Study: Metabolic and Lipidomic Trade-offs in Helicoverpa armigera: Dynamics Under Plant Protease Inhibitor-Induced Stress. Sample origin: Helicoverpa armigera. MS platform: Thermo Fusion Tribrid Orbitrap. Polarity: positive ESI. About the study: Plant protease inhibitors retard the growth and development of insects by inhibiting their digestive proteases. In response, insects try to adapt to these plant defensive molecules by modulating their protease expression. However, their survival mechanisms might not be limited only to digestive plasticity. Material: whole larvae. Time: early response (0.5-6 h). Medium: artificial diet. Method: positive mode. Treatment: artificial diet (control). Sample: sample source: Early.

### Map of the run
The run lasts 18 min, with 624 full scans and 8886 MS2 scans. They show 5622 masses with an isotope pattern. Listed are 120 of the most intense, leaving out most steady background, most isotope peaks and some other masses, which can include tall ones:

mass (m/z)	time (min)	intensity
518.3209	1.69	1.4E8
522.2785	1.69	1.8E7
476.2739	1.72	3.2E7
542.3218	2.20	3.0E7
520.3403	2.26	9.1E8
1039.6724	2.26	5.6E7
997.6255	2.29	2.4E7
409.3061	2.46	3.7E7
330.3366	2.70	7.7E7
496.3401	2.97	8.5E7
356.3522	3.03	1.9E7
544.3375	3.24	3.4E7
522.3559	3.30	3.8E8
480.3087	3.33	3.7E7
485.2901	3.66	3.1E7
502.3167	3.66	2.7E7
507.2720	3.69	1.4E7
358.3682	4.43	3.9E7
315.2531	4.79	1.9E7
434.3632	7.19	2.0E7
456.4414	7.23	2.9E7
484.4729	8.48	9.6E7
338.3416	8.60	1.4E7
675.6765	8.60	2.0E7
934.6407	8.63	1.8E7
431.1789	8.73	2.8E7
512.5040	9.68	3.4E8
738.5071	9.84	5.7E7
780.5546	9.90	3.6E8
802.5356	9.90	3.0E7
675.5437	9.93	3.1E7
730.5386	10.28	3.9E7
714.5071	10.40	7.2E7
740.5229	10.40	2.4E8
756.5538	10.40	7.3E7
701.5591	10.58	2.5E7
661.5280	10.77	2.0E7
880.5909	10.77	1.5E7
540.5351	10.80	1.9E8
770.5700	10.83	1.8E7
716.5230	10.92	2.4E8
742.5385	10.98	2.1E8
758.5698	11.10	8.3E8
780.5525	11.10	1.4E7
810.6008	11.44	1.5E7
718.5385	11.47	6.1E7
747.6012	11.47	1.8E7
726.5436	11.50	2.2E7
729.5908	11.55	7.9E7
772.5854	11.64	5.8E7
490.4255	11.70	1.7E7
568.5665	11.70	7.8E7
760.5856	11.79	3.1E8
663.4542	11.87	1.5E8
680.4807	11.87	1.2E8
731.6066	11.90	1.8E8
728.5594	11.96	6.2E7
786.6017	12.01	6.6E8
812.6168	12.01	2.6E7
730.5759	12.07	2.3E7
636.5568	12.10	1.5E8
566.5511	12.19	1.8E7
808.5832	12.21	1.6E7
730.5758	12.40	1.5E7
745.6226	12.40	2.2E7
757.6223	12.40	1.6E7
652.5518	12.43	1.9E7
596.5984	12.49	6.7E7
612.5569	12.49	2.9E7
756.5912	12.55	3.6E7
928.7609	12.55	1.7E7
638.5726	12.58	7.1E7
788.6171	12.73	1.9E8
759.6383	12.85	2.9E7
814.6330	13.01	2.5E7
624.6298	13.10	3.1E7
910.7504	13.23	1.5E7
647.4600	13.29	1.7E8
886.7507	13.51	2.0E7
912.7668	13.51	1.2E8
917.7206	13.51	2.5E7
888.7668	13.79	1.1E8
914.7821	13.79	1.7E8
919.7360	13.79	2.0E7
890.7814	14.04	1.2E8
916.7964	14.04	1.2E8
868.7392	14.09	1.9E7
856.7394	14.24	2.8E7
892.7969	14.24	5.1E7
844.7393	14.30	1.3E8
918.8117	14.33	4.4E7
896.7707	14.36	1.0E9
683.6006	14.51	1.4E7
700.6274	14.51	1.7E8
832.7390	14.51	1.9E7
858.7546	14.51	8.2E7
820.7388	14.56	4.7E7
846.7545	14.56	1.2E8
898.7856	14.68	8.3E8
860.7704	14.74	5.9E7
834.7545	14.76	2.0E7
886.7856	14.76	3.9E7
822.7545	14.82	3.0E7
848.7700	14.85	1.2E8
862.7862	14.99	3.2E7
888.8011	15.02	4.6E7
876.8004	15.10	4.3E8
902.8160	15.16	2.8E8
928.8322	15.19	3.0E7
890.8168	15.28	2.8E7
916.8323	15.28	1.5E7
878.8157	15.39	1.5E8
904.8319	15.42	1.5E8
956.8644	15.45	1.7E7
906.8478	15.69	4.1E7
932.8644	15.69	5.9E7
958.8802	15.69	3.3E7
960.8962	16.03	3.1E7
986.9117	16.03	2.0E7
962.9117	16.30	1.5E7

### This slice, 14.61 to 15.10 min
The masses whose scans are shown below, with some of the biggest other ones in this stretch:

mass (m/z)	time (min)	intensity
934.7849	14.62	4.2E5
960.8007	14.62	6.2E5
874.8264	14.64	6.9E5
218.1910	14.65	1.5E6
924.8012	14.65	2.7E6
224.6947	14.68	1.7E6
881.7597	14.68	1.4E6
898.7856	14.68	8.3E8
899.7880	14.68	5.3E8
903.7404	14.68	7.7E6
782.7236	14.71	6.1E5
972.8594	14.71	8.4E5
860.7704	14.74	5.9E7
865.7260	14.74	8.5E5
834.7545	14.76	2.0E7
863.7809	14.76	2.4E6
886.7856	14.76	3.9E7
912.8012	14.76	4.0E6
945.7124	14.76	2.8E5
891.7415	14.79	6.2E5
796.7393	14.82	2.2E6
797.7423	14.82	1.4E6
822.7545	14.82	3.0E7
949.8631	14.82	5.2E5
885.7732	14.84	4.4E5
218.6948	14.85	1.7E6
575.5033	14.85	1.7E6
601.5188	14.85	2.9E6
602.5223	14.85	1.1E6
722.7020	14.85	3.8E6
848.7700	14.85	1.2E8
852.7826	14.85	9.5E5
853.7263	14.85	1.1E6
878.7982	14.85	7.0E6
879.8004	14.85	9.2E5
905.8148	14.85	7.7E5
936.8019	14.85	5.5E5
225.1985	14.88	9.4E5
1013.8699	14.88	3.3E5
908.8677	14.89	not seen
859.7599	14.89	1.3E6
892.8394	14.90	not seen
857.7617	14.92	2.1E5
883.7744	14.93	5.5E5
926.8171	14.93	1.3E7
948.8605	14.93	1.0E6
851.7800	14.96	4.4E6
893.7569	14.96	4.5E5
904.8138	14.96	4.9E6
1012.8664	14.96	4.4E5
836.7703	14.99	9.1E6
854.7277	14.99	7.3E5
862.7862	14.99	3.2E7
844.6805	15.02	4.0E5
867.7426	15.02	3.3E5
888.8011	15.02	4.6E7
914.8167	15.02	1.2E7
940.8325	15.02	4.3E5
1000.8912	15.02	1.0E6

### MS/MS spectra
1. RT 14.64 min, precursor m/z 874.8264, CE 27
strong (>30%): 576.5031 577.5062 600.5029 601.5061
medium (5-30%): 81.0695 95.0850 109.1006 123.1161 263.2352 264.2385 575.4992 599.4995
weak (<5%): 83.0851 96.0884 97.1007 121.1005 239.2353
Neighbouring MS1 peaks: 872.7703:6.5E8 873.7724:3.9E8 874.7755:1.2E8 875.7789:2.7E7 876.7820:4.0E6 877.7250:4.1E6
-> Low-mass fragments fit 123.1161 C9H15+, 109.1006 C8H13+, 95.0850 C7H11+, 81.0695 C6H9+. The spectrum may be mixed.

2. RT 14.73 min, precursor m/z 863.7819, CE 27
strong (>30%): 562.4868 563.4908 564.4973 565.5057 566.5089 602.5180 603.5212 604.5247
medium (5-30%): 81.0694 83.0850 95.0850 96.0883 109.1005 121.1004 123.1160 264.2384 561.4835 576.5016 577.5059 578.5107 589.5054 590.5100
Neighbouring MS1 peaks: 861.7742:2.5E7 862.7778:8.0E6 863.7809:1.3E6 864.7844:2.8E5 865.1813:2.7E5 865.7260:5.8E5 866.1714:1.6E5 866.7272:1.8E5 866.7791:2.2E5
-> The ion is C53H103N2O6+. Another ion of the same compound would help confirm this. Confidence 0.97.
Peak assignments: 81.0694: C6H9+ | 83.0850: C6H11+ | 95.0850: C7H11+ | 109.1005: C8H13+ | 121.1004: C9H13+ | 123.1160: C9H15+ | 561.4835: C36H65O4+ | 564.4973: C35H66NO4+ | 566.5089: C35H68NO4+ | 578.5107: C36H68NO4+ | 590.5100: C37H68NO4+ | 604.5247: C38H70NO4+

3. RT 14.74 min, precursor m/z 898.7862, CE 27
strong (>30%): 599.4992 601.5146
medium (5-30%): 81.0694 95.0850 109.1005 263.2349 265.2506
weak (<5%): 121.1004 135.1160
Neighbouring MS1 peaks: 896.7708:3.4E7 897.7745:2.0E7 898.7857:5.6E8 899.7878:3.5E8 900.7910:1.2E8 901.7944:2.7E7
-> [M+NH4]+ of TG 54:5, C57H100O6 (rule-based lipid annotation).
Peak assignments: 81.0694: C6H9+ | 95.0850: C7H11+ | 109.1005: C8H13+ | 121.1004: C9H13+ | 135.1160: C10H15+ | 263.2349: C18H31O+ | 265.2506: C18H33O+ | 599.4992: C39H67O4+ | 601.5146: C39H69O4+

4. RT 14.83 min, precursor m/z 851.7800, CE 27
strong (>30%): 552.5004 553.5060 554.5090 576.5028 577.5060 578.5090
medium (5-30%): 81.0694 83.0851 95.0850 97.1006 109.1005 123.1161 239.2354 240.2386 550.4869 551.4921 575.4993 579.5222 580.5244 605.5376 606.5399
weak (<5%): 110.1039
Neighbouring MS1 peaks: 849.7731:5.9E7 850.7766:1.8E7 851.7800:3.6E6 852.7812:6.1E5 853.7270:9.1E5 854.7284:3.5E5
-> Ion formula probably C52H103N2O6+. Another ion of the same compound would help confirm this.

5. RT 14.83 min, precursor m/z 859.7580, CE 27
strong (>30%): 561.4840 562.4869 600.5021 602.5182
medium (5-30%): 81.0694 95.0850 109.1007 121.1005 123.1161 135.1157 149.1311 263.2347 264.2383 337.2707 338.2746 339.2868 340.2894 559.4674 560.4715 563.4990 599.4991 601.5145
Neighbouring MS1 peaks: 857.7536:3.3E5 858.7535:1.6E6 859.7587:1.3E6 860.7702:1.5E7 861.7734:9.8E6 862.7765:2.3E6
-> The ion is C54H100NO6+. What was isolated is the M+1 isotope of that ion.

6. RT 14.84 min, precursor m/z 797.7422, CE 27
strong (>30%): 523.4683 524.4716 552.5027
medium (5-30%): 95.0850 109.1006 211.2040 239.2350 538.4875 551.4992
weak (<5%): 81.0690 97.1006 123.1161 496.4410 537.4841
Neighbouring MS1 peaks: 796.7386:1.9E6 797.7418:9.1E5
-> Ion formula probably C49H98NO6+. What was isolated is the M+1 isotope of that ion.

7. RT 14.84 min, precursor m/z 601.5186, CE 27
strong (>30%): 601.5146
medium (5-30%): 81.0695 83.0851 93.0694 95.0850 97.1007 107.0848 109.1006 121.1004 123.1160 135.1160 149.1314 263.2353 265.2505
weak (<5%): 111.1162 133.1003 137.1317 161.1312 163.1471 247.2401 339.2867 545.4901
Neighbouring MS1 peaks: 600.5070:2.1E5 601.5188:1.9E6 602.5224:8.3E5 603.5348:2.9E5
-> The ion is C39H69O4+. Confidence 1.00. Likely class: Glycerolipids.
Peak assignments: 81.0695: C6H9+ | 83.0851: C6H11+ | 93.0694: C7H9+ | 95.0850: C7H11+ | 97.1007: C7H13+ | 107.0848: C8H11+ | 109.1006: C8H13+ | 111.1162: C8H15+ | 121.1004: C9H13+ | 123.1160: C9H15+ | 133.1003: C10H13+ | 135.1160: C10H15+ | 137.1317: C10H17+ | 149.1314: C11H17+ | 161.1312: C12H17+ | 163.1471: C12H19+ | 247.2401: C18H31+ | 263.2353: C18H31O+ | 265.2505: C18H33O+ | 339.2867: C21H39O3+ | 545.4901: C36H65O3+ loss of C3H4O | 601.5146: precursor

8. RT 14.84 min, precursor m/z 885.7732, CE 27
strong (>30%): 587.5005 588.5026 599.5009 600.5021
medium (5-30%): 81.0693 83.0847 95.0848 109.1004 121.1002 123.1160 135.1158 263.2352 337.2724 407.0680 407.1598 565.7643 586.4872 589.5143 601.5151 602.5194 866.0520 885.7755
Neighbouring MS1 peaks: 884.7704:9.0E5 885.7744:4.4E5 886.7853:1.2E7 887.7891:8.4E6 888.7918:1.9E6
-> The ion is C56H102NO6+. What was isolated is the M+1 isotope of that ion.

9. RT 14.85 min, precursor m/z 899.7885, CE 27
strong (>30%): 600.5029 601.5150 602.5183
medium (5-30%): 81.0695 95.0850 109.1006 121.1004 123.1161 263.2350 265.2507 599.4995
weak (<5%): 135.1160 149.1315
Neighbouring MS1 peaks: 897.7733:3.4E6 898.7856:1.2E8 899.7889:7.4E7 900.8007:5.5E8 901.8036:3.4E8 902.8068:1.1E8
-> The ion is C57H104NO6+. What was isolated is the M+1 isotope of that ion.

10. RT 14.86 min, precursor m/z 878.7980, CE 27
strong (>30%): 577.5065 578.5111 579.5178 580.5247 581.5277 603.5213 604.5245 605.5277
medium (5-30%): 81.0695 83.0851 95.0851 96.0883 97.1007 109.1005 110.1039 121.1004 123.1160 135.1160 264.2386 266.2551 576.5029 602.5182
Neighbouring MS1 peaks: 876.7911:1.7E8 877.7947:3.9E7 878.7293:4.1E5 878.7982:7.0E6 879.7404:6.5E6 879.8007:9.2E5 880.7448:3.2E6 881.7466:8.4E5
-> Low-mass fragments fit 135.1160 C10H15+, 123.1160 C9H15+, 121.1004 C9H13+, 109.1005 C8H13+, 97.1007 C7H13+, 95.0851 C7H11+, 83.0851 C6H11+, 81.0695 C6H9+.

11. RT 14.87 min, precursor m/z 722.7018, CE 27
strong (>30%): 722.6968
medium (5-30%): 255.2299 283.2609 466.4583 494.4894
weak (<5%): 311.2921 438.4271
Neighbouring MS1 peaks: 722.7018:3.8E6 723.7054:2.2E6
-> Ion formula probably C46H92NO4+. Confidence 0.53.
Peak assignments: 255.2299: C16H31O2+ | 283.2609: C18H35O2+ | 311.2921: C20H39O2+ | 438.4271: C28H56NO2+ | 466.4583: C30H60NO2+ | 494.4894: C32H64NO2+ | 722.6968: precursor

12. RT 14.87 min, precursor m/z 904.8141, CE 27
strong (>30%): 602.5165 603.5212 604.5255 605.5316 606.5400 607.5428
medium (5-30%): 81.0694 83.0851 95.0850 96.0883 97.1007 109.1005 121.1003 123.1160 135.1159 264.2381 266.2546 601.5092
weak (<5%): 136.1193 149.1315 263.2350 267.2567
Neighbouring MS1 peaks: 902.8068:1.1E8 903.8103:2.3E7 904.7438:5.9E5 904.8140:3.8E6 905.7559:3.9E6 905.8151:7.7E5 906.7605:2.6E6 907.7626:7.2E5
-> Ion formula probably C57H108NO6+. What was isolated is the M+2 isotope of that ion.

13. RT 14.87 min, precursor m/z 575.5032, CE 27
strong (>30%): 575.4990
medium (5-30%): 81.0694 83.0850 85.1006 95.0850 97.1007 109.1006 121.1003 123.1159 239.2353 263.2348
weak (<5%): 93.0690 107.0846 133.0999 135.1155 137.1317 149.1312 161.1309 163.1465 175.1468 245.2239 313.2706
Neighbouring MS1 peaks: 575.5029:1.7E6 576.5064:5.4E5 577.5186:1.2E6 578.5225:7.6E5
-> The ion is C37H67O4+. Confidence 0.97. Likely class: Glycerolipids. This scan alone may not settle the call.
Peak assignments: 81.0694: C6H9+ | 83.0850: C6H11+ | 85.1006: C6H13+ | 93.0690: C7H9+ | 95.0850: C7H11+ | 97.1007: C7H13+ | 107.0846: C8H11+ | 109.1006: C8H13+ | 121.1003: C9H13+ | 123.1159: C9H15+ | 133.0999: C10H13+ | 135.1155: C10H15+ | 137.1317: C10H17+ | 149.1312: C11H17+ | 161.1309: C12H17+ | 163.1465: C12H19+ | 175.1468: C13H19+ | 239.2353: C16H31O+ | 263.2348: C18H31O+ | 575.4990: precursor

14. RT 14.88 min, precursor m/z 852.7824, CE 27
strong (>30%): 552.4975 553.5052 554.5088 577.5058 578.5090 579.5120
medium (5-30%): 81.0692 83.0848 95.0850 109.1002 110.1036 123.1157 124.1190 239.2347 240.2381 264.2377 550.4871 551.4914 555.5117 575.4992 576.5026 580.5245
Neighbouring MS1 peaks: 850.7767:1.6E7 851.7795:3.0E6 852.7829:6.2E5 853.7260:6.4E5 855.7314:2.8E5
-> Low-mass fragments fit 123.1157 C9H15+, 109.1002 C8H13+, 95.0850 C7H11+, 83.0848 C6H11+, 81.0692 C6H9+.

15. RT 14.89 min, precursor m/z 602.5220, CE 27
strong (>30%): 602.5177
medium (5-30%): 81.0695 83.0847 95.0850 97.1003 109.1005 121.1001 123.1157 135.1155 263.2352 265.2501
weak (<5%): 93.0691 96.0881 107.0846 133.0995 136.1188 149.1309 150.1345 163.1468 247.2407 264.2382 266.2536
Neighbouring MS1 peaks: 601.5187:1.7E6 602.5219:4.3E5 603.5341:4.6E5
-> Low-mass fragments fit 163.1468 C12H19+, 135.1155 C10H15+, 123.1157 C9H15+, 121.1001 C9H13+, 109.1005 C8H13+, 107.0846 C8H11+, 97.1003 C7H13+, 95.0850 C7H11+, 93.0691 C7H9+, 83.0847 C6H11+, 81.0695 C6H9+.

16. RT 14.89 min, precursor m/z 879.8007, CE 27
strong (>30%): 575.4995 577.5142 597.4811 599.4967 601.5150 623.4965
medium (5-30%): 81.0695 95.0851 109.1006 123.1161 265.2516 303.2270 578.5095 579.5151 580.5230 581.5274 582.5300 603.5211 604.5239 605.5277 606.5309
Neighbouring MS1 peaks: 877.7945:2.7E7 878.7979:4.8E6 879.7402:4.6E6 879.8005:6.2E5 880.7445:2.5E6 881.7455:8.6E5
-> Low-mass fragments fit 123.1161 C9H15+, 109.1006 C8H13+, 95.0851 C7H11+, 81.0695 C6H9+. The spectrum may be mixed.

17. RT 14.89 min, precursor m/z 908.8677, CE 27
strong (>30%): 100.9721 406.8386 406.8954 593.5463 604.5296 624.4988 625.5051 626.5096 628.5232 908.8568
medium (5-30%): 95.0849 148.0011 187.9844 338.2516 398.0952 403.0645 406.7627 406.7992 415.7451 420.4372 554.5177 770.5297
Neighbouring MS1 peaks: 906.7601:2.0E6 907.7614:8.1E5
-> Ion formula probably C57H114NO6+. This scan alone may not settle the call.

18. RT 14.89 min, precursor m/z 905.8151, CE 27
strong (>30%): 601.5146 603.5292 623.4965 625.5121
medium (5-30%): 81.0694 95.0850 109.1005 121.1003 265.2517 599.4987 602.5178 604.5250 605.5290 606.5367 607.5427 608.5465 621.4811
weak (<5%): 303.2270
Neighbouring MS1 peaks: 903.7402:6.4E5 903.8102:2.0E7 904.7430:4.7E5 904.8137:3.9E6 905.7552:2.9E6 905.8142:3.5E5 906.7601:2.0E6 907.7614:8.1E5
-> Low-mass fragments fit 121.1003 C9H13+, 109.1005 C8H13+, 95.0850 C7H11+, 81.0694 C6H9+. The spectrum may be mixed.

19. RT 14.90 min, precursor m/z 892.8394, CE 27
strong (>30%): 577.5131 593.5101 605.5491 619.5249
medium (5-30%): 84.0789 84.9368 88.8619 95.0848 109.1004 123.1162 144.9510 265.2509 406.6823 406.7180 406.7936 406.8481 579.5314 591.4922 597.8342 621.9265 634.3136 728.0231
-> Low-mass fragments fit 123.1162 C9H15+, 109.1004 C8H13+, 95.0848 C7H11+.

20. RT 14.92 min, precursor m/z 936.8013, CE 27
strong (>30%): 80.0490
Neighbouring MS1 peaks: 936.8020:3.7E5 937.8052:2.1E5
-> Ion formula probably C60H106NO6+. Confidence 0.82.

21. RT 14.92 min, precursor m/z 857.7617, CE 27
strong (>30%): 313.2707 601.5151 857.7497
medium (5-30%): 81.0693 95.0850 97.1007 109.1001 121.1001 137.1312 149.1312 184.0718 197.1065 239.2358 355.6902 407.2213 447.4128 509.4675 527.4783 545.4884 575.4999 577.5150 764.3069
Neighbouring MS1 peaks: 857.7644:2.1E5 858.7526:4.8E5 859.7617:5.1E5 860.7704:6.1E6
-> Ion formula probably C55H101O6+.
Peak assignments: 81.0693: C6H9+ | 95.0850: C7H11+ | 97.1007: C7H13+ | 109.1001: C8H13+ | 121.1001: C9H13+ | 137.1312: C10H17+ | 149.1312: C11H17+ | 239.2358: C16H31O+ | 313.2707: C19H37O3+ | 509.4675: C36H61O+ | 527.4783: C36H63O2+ | 545.4884: C36H65O3+ | 575.4999: C37H67O4+ | 577.5150: C37H69O4+ | 601.5151: C39H69O4+ | 857.7497: precursor

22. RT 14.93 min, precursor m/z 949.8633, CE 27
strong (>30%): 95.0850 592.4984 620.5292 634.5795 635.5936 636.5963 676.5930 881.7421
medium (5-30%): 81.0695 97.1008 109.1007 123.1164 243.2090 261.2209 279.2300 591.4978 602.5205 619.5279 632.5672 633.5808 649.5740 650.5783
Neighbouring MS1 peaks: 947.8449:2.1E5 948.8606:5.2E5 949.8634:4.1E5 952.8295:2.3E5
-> Ion formula probably C59H114NO7+. What was isolated is the M+1 isotope of that ion.

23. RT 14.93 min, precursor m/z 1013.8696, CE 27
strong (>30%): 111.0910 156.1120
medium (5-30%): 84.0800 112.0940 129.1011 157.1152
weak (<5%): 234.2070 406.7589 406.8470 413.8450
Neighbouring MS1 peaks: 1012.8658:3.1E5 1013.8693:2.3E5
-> Low-mass fragments fit 156.1120 C7H14N3O+, 129.1011 C6H13N2O+, 111.0910 C6H11N2+, 84.0800 C5H10N+.

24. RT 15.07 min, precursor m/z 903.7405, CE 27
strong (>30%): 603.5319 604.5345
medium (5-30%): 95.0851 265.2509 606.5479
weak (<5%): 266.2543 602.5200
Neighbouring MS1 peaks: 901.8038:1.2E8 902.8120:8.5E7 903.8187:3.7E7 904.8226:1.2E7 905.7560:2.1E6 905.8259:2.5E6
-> This mass peaks at the same time as that of scan 3, and the two masses fit one molecule, C57H100O6, as [M+NH4]+ there and [M+Na]+ here. That would make the ion C57H100NaO6+.
Peak assignments: 95.0851: C7H11+ | 265.2509: C18H33O+ | 603.5319: C39H71O4+

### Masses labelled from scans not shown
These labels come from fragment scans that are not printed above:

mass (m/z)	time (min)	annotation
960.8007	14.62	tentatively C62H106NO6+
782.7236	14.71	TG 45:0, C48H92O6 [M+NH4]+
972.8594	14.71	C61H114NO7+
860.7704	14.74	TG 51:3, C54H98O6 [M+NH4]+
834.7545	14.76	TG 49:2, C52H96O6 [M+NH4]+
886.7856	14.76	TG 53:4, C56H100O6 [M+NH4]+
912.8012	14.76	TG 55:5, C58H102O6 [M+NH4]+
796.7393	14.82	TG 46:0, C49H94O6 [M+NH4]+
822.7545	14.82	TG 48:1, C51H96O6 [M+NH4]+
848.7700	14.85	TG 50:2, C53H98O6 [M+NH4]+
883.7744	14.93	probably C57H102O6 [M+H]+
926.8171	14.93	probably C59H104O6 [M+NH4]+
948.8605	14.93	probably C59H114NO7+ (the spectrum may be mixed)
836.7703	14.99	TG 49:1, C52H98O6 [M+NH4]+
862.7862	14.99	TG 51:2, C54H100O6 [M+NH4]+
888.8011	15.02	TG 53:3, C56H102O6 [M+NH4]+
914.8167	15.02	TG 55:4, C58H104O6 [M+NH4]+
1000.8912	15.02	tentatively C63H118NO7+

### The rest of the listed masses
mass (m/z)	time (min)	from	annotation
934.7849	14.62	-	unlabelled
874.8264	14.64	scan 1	unlabelled
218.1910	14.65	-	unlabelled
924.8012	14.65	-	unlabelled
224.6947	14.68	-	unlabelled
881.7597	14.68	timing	probably [M+H]+ of the molecule that gives 898.7856 (TG 54:5)
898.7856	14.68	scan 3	TG 54:5, C57H100O6 [M+NH4]+
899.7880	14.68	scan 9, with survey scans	probably an isotope peak of 898.7856
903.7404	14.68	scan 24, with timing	probably [M+Na]+ of the molecule that gives 898.7856 (TG 54:5)
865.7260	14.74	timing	probably [M+Na]+ of the molecule that gives 860.7704 (TG 51:3)
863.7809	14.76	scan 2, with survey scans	probably an isotope peak of 860.7704, and not the ion that its scan alone suggests
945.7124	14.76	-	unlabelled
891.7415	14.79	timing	probably [M+Na]+ of the molecule that gives 886.7856 (TG 53:4)
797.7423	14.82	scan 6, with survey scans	probably an isotope peak of 796.7393
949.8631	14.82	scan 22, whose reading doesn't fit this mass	unlabelled
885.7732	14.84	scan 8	perhaps an isotope peak of C56H102NO6+
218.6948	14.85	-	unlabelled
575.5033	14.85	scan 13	probably C37H67O4+
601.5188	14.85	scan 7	C39H69O4+
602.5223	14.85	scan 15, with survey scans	probably an isotope peak of 601.5188
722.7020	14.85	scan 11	tentatively C46H92NO4+
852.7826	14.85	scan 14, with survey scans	probably an isotope peak of 848.7700
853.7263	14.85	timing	probably [M+Na]+ of the molecule that gives 848.7700 (TG 50:2)
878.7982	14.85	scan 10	unlabelled
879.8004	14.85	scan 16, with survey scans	probably an isotope peak of 878.7982
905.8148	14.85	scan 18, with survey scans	probably an isotope peak of 903.8103
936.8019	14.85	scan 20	tentatively C60H106NO6+
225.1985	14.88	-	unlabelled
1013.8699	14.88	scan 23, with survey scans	probably an isotope peak of 1012.8664
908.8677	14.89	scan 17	tentatively C57H114NO6+ (not in the survey scan, so doubtful)
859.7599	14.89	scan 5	perhaps an isotope peak of C54H100NO6+
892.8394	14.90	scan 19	unlabelled
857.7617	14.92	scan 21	tentatively C55H101O6+
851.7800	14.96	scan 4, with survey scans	probably an isotope peak of 848.7700, and not the ion that its scan alone suggests
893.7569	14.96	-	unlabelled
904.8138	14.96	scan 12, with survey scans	probably an isotope peak of 903.8103
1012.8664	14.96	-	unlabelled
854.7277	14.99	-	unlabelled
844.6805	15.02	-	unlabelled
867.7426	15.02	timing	probably [M+Na]+ of the molecule that gives 862.7862 (TG 51:2)
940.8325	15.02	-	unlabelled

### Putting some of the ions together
- At 14.68 min, 3 masses probably come from one molecule, TG 54:5 (C57H100O6): 898.7856 [M+NH4]+, 881.7597 [M+H]+ and 903.7404 [M+Na]+.
- At 14.74 min, 2 masses probably come from one molecule, TG 51:3 (C54H98O6): 860.7704 [M+NH4]+ and 865.7260 [M+Na]+.
- At 14.76 min, 2 masses probably come from one molecule, TG 53:4 (C56H100O6): 886.7856 [M+NH4]+ and 891.7415 [M+Na]+.
- At 14.85 min, 2 masses probably come from one molecule, TG 50:2 (C53H98O6): 848.7700 [M+NH4]+ and 853.7263 [M+Na]+.
- At 14.99 min, 2 masses probably come from one molecule, TG 51:2 (C54H100O6): 862.7862 [M+NH4]+ and 867.7426 [M+Na]+.